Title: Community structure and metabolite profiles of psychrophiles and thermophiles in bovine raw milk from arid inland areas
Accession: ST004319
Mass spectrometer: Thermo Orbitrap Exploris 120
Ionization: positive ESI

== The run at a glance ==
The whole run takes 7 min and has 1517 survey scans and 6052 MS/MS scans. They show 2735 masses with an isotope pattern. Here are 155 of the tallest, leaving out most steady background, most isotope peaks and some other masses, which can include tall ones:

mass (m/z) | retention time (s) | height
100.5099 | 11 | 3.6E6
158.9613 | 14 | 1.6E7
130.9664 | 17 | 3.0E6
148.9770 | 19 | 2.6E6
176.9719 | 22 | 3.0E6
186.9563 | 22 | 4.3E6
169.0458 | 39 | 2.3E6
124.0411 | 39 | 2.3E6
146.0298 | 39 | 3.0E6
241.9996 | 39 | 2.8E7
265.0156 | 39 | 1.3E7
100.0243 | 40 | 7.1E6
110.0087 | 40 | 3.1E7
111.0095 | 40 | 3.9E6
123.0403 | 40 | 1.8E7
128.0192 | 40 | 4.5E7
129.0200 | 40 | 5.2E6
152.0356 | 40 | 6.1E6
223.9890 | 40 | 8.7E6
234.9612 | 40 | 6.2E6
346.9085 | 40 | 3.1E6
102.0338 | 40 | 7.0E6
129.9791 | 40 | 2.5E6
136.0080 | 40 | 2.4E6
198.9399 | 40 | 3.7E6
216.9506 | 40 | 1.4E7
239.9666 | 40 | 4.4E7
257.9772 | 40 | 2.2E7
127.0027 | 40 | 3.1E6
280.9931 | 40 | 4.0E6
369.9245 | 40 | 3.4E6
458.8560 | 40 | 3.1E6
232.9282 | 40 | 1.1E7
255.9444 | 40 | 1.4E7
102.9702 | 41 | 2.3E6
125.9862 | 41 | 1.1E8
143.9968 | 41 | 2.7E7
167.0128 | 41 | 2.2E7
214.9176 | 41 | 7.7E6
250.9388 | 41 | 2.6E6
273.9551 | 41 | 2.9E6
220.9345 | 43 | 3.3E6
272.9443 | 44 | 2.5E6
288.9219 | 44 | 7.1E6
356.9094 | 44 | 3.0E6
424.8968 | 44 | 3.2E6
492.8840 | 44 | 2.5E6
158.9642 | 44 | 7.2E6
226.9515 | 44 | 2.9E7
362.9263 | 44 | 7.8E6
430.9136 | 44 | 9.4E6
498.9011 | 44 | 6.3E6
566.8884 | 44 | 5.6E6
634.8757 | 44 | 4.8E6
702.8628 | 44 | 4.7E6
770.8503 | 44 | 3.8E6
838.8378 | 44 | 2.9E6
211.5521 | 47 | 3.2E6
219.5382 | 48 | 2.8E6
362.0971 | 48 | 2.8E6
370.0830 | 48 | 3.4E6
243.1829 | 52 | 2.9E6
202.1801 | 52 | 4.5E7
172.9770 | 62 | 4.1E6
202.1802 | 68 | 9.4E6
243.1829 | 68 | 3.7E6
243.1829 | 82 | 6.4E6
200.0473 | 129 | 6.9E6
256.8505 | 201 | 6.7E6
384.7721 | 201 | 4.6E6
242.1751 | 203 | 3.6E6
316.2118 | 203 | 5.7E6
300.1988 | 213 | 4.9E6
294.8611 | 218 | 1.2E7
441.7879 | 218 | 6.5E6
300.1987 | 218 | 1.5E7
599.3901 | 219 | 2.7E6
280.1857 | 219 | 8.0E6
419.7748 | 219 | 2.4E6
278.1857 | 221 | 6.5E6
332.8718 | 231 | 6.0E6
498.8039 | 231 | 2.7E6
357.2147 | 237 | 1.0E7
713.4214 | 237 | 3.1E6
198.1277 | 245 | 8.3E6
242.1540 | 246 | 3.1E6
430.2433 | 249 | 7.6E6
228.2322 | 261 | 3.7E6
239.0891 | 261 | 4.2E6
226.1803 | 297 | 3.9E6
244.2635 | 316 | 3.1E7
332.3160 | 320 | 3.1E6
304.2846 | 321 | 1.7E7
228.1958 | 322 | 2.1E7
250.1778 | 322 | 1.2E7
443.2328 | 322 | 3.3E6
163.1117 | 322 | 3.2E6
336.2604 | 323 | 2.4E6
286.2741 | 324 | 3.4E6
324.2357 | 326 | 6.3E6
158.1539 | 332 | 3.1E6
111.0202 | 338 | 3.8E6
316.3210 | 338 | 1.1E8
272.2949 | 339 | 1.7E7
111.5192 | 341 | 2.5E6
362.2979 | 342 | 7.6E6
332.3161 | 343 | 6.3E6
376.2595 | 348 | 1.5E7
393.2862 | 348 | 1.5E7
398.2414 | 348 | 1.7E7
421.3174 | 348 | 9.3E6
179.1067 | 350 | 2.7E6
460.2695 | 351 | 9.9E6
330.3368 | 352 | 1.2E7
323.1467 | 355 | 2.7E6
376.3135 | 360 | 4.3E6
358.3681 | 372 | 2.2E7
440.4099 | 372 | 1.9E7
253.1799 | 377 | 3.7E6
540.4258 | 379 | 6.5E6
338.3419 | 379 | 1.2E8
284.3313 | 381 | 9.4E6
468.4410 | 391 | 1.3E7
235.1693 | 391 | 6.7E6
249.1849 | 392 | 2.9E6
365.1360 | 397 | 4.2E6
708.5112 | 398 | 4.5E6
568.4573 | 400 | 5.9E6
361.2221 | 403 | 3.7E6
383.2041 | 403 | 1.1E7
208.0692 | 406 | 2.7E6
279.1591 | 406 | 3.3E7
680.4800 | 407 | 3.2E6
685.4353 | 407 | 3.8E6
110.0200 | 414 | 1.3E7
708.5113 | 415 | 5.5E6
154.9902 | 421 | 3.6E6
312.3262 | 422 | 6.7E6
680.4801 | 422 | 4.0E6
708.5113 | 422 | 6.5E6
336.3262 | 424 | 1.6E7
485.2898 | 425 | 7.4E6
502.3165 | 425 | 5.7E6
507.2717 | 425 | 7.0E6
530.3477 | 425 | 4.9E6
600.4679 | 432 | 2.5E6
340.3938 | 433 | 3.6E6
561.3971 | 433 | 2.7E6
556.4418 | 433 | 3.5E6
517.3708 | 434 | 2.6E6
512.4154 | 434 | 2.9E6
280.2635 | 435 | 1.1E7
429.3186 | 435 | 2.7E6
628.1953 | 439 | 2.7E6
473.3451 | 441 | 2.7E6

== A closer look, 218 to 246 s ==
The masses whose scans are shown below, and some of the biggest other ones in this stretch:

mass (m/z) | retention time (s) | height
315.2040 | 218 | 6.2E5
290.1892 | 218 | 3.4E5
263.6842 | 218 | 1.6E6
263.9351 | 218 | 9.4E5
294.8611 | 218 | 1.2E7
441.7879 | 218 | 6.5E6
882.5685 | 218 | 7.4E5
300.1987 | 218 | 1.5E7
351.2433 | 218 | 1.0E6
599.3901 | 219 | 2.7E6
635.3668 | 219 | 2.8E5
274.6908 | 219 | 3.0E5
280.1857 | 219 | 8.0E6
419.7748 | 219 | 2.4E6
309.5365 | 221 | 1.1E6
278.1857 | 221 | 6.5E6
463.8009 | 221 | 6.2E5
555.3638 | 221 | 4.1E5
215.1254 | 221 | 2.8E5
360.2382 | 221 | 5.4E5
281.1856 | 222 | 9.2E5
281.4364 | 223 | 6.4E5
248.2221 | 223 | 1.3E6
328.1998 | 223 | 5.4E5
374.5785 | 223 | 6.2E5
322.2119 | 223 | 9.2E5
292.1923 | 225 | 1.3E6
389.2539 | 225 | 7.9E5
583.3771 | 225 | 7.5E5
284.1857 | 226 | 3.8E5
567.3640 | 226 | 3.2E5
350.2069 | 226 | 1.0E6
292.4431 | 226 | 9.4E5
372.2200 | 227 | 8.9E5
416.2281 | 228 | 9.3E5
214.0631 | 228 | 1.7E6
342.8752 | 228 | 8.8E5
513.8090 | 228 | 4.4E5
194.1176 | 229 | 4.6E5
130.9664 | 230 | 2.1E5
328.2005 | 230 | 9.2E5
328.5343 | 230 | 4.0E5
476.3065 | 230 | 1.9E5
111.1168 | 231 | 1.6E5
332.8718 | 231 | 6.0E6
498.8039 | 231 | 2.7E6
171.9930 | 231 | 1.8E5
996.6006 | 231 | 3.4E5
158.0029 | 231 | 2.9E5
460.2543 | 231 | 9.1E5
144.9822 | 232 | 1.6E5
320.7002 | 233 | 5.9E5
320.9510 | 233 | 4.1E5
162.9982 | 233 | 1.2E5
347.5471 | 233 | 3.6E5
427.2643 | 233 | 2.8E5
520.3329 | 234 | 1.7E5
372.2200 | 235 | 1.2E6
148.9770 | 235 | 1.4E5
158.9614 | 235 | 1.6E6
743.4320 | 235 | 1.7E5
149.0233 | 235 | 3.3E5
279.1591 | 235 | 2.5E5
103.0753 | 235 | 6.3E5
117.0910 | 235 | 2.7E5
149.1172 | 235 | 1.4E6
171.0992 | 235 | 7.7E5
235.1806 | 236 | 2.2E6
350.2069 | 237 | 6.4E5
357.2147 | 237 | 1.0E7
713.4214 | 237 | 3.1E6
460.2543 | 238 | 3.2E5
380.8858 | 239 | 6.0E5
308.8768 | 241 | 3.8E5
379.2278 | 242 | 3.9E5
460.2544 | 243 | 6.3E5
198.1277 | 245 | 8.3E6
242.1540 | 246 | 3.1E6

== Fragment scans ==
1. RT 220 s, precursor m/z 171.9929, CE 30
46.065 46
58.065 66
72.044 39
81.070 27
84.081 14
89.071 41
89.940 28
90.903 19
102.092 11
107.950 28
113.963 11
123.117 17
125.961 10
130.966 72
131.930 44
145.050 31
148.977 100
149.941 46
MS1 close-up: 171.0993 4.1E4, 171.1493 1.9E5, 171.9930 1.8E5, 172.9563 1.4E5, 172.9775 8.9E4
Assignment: Reads as inorganic or metal-containing ion.

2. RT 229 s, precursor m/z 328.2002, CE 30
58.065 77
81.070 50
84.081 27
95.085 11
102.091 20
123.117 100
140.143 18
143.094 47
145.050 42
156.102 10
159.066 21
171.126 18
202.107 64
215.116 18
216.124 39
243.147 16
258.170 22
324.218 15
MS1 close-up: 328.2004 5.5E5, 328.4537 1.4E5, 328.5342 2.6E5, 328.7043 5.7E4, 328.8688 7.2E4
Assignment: Reads as multiply charged ion. Another ion of the same compound would help confirm this. The spectrum may be mixed.

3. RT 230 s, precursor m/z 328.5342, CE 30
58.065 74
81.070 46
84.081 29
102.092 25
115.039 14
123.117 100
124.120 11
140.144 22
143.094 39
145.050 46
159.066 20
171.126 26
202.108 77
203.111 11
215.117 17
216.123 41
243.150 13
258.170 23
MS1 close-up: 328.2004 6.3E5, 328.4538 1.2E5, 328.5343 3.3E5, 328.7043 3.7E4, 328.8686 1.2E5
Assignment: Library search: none. No confident formula. Small ions: 123.117 C9H15+, 115.039 C5H7O3+, 102.092 C5H12NO+, 84.081 C5H10N+, 81.070 C6H9+, 58.065 C3H8N+. Possible markers: 84.081 (lysine or pipecolate immonium). The spectrum may be mixed.

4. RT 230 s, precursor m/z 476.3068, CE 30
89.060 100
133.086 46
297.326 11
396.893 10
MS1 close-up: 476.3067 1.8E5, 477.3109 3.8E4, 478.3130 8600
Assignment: [M+NH4]+ of C20H42O11, probably decaethylene glycol, OCCOCCOCCOCCOCCOCCOCCOCCOCCOCCO. Class: Organooxygen compounds.
Peaks: 89.060 C4H9O2+ (piece *CCOCCO); 133.086 C6H13O3+ (piece *CCOCCOCCO)
Possible structures for C20H42O11 [M+NH4]+ (probability): 0.89 decaethylene glycol, OCCOCCOCCOCCOCCOCCOCCOCCOCCOCCO; 0.03 COC(COCCOCCOCCOCCOCCOCCOCCOCCO)OC; 0.08 not listed

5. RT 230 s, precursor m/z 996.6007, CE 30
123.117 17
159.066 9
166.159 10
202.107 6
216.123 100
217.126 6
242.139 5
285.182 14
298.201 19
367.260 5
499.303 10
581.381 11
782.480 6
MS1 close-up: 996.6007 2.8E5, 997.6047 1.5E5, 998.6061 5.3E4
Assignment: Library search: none. No confident formula. Small ions: 166.159 C11H20N+, 159.066 C7H11O4+, 123.117 C9H15+.

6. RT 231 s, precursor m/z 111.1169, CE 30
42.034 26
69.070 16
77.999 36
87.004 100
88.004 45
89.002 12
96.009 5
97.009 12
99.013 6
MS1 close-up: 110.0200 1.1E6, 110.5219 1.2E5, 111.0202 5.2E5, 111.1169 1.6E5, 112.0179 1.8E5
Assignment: Ion formula probably C8H15+. May be an in-source fragment. Much of the strong signal is not assigned to this ion. The spectrum may be mixed.

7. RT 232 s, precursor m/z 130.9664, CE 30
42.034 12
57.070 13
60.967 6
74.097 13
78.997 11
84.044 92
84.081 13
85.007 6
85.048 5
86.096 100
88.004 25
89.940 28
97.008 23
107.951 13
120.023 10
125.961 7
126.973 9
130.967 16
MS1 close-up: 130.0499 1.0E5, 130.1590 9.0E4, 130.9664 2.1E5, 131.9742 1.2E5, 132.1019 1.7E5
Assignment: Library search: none. No confident formula.

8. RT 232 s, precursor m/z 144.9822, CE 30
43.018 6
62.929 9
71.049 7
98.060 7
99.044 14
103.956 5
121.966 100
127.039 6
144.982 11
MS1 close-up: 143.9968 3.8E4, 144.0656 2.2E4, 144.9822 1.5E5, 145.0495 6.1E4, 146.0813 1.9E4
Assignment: Reads as inorganic or metal-containing ion. A better scan would help confirm this.

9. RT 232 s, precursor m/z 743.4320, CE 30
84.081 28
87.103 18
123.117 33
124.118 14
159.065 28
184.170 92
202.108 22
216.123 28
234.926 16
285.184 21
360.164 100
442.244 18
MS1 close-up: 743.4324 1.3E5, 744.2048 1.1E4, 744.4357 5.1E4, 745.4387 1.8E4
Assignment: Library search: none. No confident formula. Small ions: 123.117 C9H15+, 84.081 C5H10N+. Possible markers: 84.081 (lysine or pipecolate immonium).

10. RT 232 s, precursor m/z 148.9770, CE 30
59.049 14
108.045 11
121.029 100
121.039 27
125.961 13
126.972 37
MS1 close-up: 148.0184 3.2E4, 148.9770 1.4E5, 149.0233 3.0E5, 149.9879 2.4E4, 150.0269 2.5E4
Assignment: Reads as iron adduct ion (FeC3H6N2Na+). A better scan would help confirm this. The spectrum may be mixed.

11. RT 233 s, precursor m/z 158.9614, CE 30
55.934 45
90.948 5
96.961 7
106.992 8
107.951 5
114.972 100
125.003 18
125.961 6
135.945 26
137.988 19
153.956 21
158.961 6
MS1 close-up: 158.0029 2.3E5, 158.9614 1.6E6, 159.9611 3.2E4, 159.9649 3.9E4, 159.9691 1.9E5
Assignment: Reads as salt cluster ion.

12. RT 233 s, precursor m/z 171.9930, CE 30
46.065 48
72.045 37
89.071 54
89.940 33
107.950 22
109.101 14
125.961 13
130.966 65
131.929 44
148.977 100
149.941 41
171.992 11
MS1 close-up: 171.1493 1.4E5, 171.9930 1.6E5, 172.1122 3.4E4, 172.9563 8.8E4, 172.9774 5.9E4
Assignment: Reads as inorganic or metal-containing ion. A better scan would help confirm this.

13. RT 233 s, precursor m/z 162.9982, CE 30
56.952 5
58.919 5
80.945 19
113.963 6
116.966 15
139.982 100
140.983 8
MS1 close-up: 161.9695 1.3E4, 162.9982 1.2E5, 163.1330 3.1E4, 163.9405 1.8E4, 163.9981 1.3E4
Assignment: Reads as inorganic or metal-containing ion.

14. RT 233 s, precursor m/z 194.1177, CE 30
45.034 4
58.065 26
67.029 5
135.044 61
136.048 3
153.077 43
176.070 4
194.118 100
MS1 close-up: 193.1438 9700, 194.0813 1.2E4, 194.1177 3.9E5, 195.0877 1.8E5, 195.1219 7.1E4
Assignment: C11H16NO2+; most likely C11H15NO2 as [M+H]+. No structure assigned.
Peaks: 45.034 C2H5O+; 58.065 C3H8N+; 135.044 C8H7O2+ loss of C3H9N; 194.118 C11H16NO2+ (precursor)
Possible structures for C11H15NO2 [M+H]+ (probability): 0.14 1,3-Benzodioxolylbutanamine, CCC(N)Cc1ccc2c(c1)OCO2; 0.03 CNC(C)Cc1cccc(C(=O)O)c1 (in silico); 0.83 not listed

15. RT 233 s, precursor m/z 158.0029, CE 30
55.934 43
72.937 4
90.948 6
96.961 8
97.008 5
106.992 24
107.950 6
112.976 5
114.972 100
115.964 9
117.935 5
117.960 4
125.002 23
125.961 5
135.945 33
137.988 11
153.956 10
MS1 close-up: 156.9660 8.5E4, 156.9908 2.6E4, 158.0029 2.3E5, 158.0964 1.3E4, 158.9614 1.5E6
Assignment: Reads as inorganic or metal-containing ion.

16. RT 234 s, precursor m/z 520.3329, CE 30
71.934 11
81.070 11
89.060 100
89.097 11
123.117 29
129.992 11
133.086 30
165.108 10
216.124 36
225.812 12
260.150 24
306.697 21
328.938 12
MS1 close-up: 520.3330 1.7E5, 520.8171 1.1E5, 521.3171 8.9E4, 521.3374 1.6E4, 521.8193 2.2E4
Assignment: Ion formula probably C22H50NO12+.
Peaks: 81.070 C6H9+; 89.060 C4H9O2+; 89.097 C5H13O+; 123.117 C9H15+; 133.086 C6H13O3+; 216.124 C10H18NO4+; 260.150 C12H22NO5+

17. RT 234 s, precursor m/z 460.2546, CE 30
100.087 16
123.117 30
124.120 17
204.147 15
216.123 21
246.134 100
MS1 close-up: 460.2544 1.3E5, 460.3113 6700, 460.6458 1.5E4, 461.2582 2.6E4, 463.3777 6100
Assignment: Ion formula probably C22H38NO9+. A better scan would help confirm this.
Peaks: 123.117 C9H15+; 216.123 C10H18NO4+; 246.134 C11H20NO5+

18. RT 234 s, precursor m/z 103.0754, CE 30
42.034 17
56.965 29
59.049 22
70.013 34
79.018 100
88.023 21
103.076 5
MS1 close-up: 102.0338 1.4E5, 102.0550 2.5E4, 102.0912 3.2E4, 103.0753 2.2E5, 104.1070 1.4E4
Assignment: Ion formula probably C5H11O2+. May be an in-source fragment. Much of the strong signal is not assigned to this ion.

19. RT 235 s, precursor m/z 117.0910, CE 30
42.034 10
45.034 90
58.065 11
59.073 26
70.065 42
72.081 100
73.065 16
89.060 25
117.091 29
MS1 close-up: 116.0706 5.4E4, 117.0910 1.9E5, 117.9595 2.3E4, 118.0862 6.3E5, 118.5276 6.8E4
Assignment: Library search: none. No confident formula. Precursor loses C2H4 to 89.060. Small ions: 89.060 C4H9O2+, 73.065 C4H9O+, 72.081 C4H10N+, 70.065 C4H8N+, 58.065 C3H8N+, 45.034 C2H5O+, 42.034 C2H4N+. Possible markers: 89.060 (polyethylene glycol unit), 70.065 (proline immonium).

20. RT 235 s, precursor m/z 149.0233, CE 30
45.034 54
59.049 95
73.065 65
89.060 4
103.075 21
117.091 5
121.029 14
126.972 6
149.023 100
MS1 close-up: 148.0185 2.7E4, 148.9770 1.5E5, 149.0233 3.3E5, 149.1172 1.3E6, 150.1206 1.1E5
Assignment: Ion formula C8H5O3+; adduct and structure open. A better scan would help confirm this. Much of the strong signal is not assigned to this ion. The spectrum may be mixed.

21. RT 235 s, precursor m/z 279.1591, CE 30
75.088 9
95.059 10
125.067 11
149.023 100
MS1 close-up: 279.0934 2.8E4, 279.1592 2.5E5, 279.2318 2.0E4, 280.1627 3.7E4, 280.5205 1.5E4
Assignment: C16H23O4+; most likely C16H22O4 as [M+H]+. No structure assigned. Class: Benzene and substituted derivatives.
Peaks: 149.023 C8H5O3+

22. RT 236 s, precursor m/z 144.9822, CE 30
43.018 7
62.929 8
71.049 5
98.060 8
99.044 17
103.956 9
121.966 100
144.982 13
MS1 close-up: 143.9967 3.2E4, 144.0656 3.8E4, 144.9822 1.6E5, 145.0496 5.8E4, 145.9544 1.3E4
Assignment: Reads as inorganic or metal-containing ion. A better scan would help confirm this.

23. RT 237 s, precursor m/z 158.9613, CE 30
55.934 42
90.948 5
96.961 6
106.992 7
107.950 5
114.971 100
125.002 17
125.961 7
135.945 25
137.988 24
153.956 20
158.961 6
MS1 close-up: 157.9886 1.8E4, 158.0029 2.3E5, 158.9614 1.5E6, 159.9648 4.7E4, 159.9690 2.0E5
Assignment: Reads as salt cluster ion.

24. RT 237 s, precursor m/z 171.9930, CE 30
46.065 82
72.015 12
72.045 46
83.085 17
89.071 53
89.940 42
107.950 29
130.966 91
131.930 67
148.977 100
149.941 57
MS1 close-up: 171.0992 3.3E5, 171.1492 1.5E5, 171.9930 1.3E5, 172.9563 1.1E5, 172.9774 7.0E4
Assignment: Reads as inorganic or metal-containing ion.

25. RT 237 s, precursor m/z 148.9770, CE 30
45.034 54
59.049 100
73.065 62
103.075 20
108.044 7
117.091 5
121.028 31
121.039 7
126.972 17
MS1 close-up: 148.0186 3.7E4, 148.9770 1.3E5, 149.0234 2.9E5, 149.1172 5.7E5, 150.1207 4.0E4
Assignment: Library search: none. No confident formula. The spectrum may be mixed.

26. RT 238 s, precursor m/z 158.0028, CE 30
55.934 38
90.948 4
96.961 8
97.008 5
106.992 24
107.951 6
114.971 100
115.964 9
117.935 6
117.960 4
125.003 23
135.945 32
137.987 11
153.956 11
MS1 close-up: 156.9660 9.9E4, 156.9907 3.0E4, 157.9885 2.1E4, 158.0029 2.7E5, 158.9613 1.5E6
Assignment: Reads as inorganic or metal-containing ion.

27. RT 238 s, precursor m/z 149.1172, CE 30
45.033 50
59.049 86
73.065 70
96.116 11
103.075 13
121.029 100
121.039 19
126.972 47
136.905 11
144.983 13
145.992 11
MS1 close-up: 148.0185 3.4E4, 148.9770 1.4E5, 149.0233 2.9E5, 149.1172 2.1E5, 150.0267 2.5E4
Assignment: C7H17O3+; most likely C7H16O3 as [M+H]+. No structure assigned. Class: Organooxygen compounds. The spectrum may be mixed.
Peaks: 45.033 C2H5O+; 59.049 C3H7O+ loss of C4H10O2; 73.065 C4H9O+ loss of C3H8O2; 103.075 C5H11O2+ loss of C2H6O
Possible structures for C7H16O3 [M+H]+ (probability): 0.46 1-ethoxy-2-(2-methoxyethoxy)ethane, CCOCCOCCOC; 0.54 not listed

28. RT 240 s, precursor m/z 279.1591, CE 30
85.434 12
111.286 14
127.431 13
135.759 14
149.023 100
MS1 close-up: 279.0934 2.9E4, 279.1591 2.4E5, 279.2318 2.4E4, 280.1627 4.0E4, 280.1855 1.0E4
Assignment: C16H23O4+; most likely C16H22O4 as [M+H]+. No structure assigned. Class: Benzene and substituted derivatives. A better scan would help confirm this.
Peaks: 149.023 C8H5O3+

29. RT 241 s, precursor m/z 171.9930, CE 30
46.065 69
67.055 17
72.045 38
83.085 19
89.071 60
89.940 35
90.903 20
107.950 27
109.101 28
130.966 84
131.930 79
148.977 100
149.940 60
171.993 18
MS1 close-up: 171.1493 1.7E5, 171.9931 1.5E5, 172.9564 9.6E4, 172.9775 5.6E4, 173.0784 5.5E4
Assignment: Reads as inorganic or metal-containing ion.

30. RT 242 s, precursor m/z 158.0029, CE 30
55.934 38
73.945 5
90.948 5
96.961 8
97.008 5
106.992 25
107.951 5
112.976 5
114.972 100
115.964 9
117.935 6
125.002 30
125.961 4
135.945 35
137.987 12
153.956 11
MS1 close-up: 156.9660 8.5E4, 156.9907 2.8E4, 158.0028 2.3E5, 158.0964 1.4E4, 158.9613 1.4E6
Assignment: Reads as inorganic or metal-containing ion.

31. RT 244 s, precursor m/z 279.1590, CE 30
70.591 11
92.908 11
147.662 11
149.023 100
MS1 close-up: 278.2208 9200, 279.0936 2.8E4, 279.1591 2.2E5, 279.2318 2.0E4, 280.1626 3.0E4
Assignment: C16H23O4+; most likely C16H22O4 as [M+H]+. No structure assigned. Class: Benzene and substituted derivatives. A better scan would help confirm this.
Peaks: 149.023 C8H5O3+

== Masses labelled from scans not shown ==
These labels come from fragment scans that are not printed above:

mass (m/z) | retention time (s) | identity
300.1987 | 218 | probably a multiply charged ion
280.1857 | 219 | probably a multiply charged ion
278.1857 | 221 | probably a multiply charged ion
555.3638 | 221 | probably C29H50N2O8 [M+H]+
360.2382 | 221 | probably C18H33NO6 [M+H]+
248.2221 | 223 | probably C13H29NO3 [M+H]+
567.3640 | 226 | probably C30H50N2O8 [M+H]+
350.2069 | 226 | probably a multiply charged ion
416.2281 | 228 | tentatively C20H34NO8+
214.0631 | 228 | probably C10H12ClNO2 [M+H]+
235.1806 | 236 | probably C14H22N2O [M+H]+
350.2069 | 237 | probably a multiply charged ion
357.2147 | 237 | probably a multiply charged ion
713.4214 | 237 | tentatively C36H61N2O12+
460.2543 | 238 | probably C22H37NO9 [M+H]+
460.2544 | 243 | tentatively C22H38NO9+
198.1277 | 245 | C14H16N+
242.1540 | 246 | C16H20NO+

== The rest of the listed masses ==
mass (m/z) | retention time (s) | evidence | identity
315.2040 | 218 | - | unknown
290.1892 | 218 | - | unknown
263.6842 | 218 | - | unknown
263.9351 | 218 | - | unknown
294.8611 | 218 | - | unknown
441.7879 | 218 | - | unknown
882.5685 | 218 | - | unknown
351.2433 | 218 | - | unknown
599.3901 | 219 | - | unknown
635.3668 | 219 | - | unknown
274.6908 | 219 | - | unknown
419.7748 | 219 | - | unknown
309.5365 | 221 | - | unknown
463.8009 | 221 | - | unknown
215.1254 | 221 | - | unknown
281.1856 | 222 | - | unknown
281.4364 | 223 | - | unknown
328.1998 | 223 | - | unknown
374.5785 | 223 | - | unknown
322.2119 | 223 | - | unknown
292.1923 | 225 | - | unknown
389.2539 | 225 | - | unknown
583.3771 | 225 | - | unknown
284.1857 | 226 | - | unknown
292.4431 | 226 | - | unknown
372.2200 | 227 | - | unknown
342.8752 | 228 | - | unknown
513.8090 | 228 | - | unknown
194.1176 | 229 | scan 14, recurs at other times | probably C11H15NO2 [M+H]+ (perhaps background, or a peak's tail)
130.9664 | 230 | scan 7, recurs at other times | unknown (perhaps background, or a peak's tail)
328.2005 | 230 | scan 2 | probably a multiply charged ion
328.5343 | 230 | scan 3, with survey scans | probably an isotope peak of 328.2005
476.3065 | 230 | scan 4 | likely decaethylene glycol, C20H42O11 [M+NH4]+, usually a lab contaminant
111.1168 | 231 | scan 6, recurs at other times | tentatively C8H15+ (the spectrum may be mixed) (perhaps background, or a peak's tail)
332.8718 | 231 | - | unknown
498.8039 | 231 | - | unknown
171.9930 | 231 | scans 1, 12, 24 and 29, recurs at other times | probably an inorganic or metal-containing ion (perhaps background, or a peak's tail)
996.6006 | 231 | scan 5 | unknown
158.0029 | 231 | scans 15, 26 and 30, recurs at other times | probably an inorganic or metal-containing ion (perhaps background, or a peak's tail)
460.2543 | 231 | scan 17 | tentatively C22H38NO9+
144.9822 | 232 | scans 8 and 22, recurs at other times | probably an inorganic or metal-containing ion (perhaps background, or a peak's tail)
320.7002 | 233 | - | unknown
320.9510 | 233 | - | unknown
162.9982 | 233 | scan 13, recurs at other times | probably an inorganic or metal-containing ion (perhaps background, or a peak's tail)
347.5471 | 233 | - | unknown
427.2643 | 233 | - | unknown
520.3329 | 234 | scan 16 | tentatively C22H50NO12+
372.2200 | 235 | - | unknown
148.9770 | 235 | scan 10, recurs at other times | probably an iron adduct ion (perhaps background, or a peak's tail)
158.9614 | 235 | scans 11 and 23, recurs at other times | probably a salt cluster ion (perhaps background, or a peak's tail)
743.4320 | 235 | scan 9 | unknown
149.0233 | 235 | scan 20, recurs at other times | probably C8H5O3+ (the spectrum may be mixed) (perhaps background, or a peak's tail)
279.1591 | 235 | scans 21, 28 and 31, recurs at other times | probably C16H22O4 [M+H]+ (perhaps background, or a peak's tail)
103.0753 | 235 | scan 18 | tentatively C5H11O2+ (the spectrum may be mixed)
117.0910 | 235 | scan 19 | unknown
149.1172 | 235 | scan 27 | probably C7H16O3 [M+H]+ (the spectrum may be mixed)
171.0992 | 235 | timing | probably [M+Na]+ of the molecule that gives 149.1172 (C7H16O3)
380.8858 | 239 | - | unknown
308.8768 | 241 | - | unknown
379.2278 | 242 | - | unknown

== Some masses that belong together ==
- At 235 s, 2 masses probably come from one molecule, C7H16O3: 149.1172 [M+H]+ and 171.0992 [M+Na]+.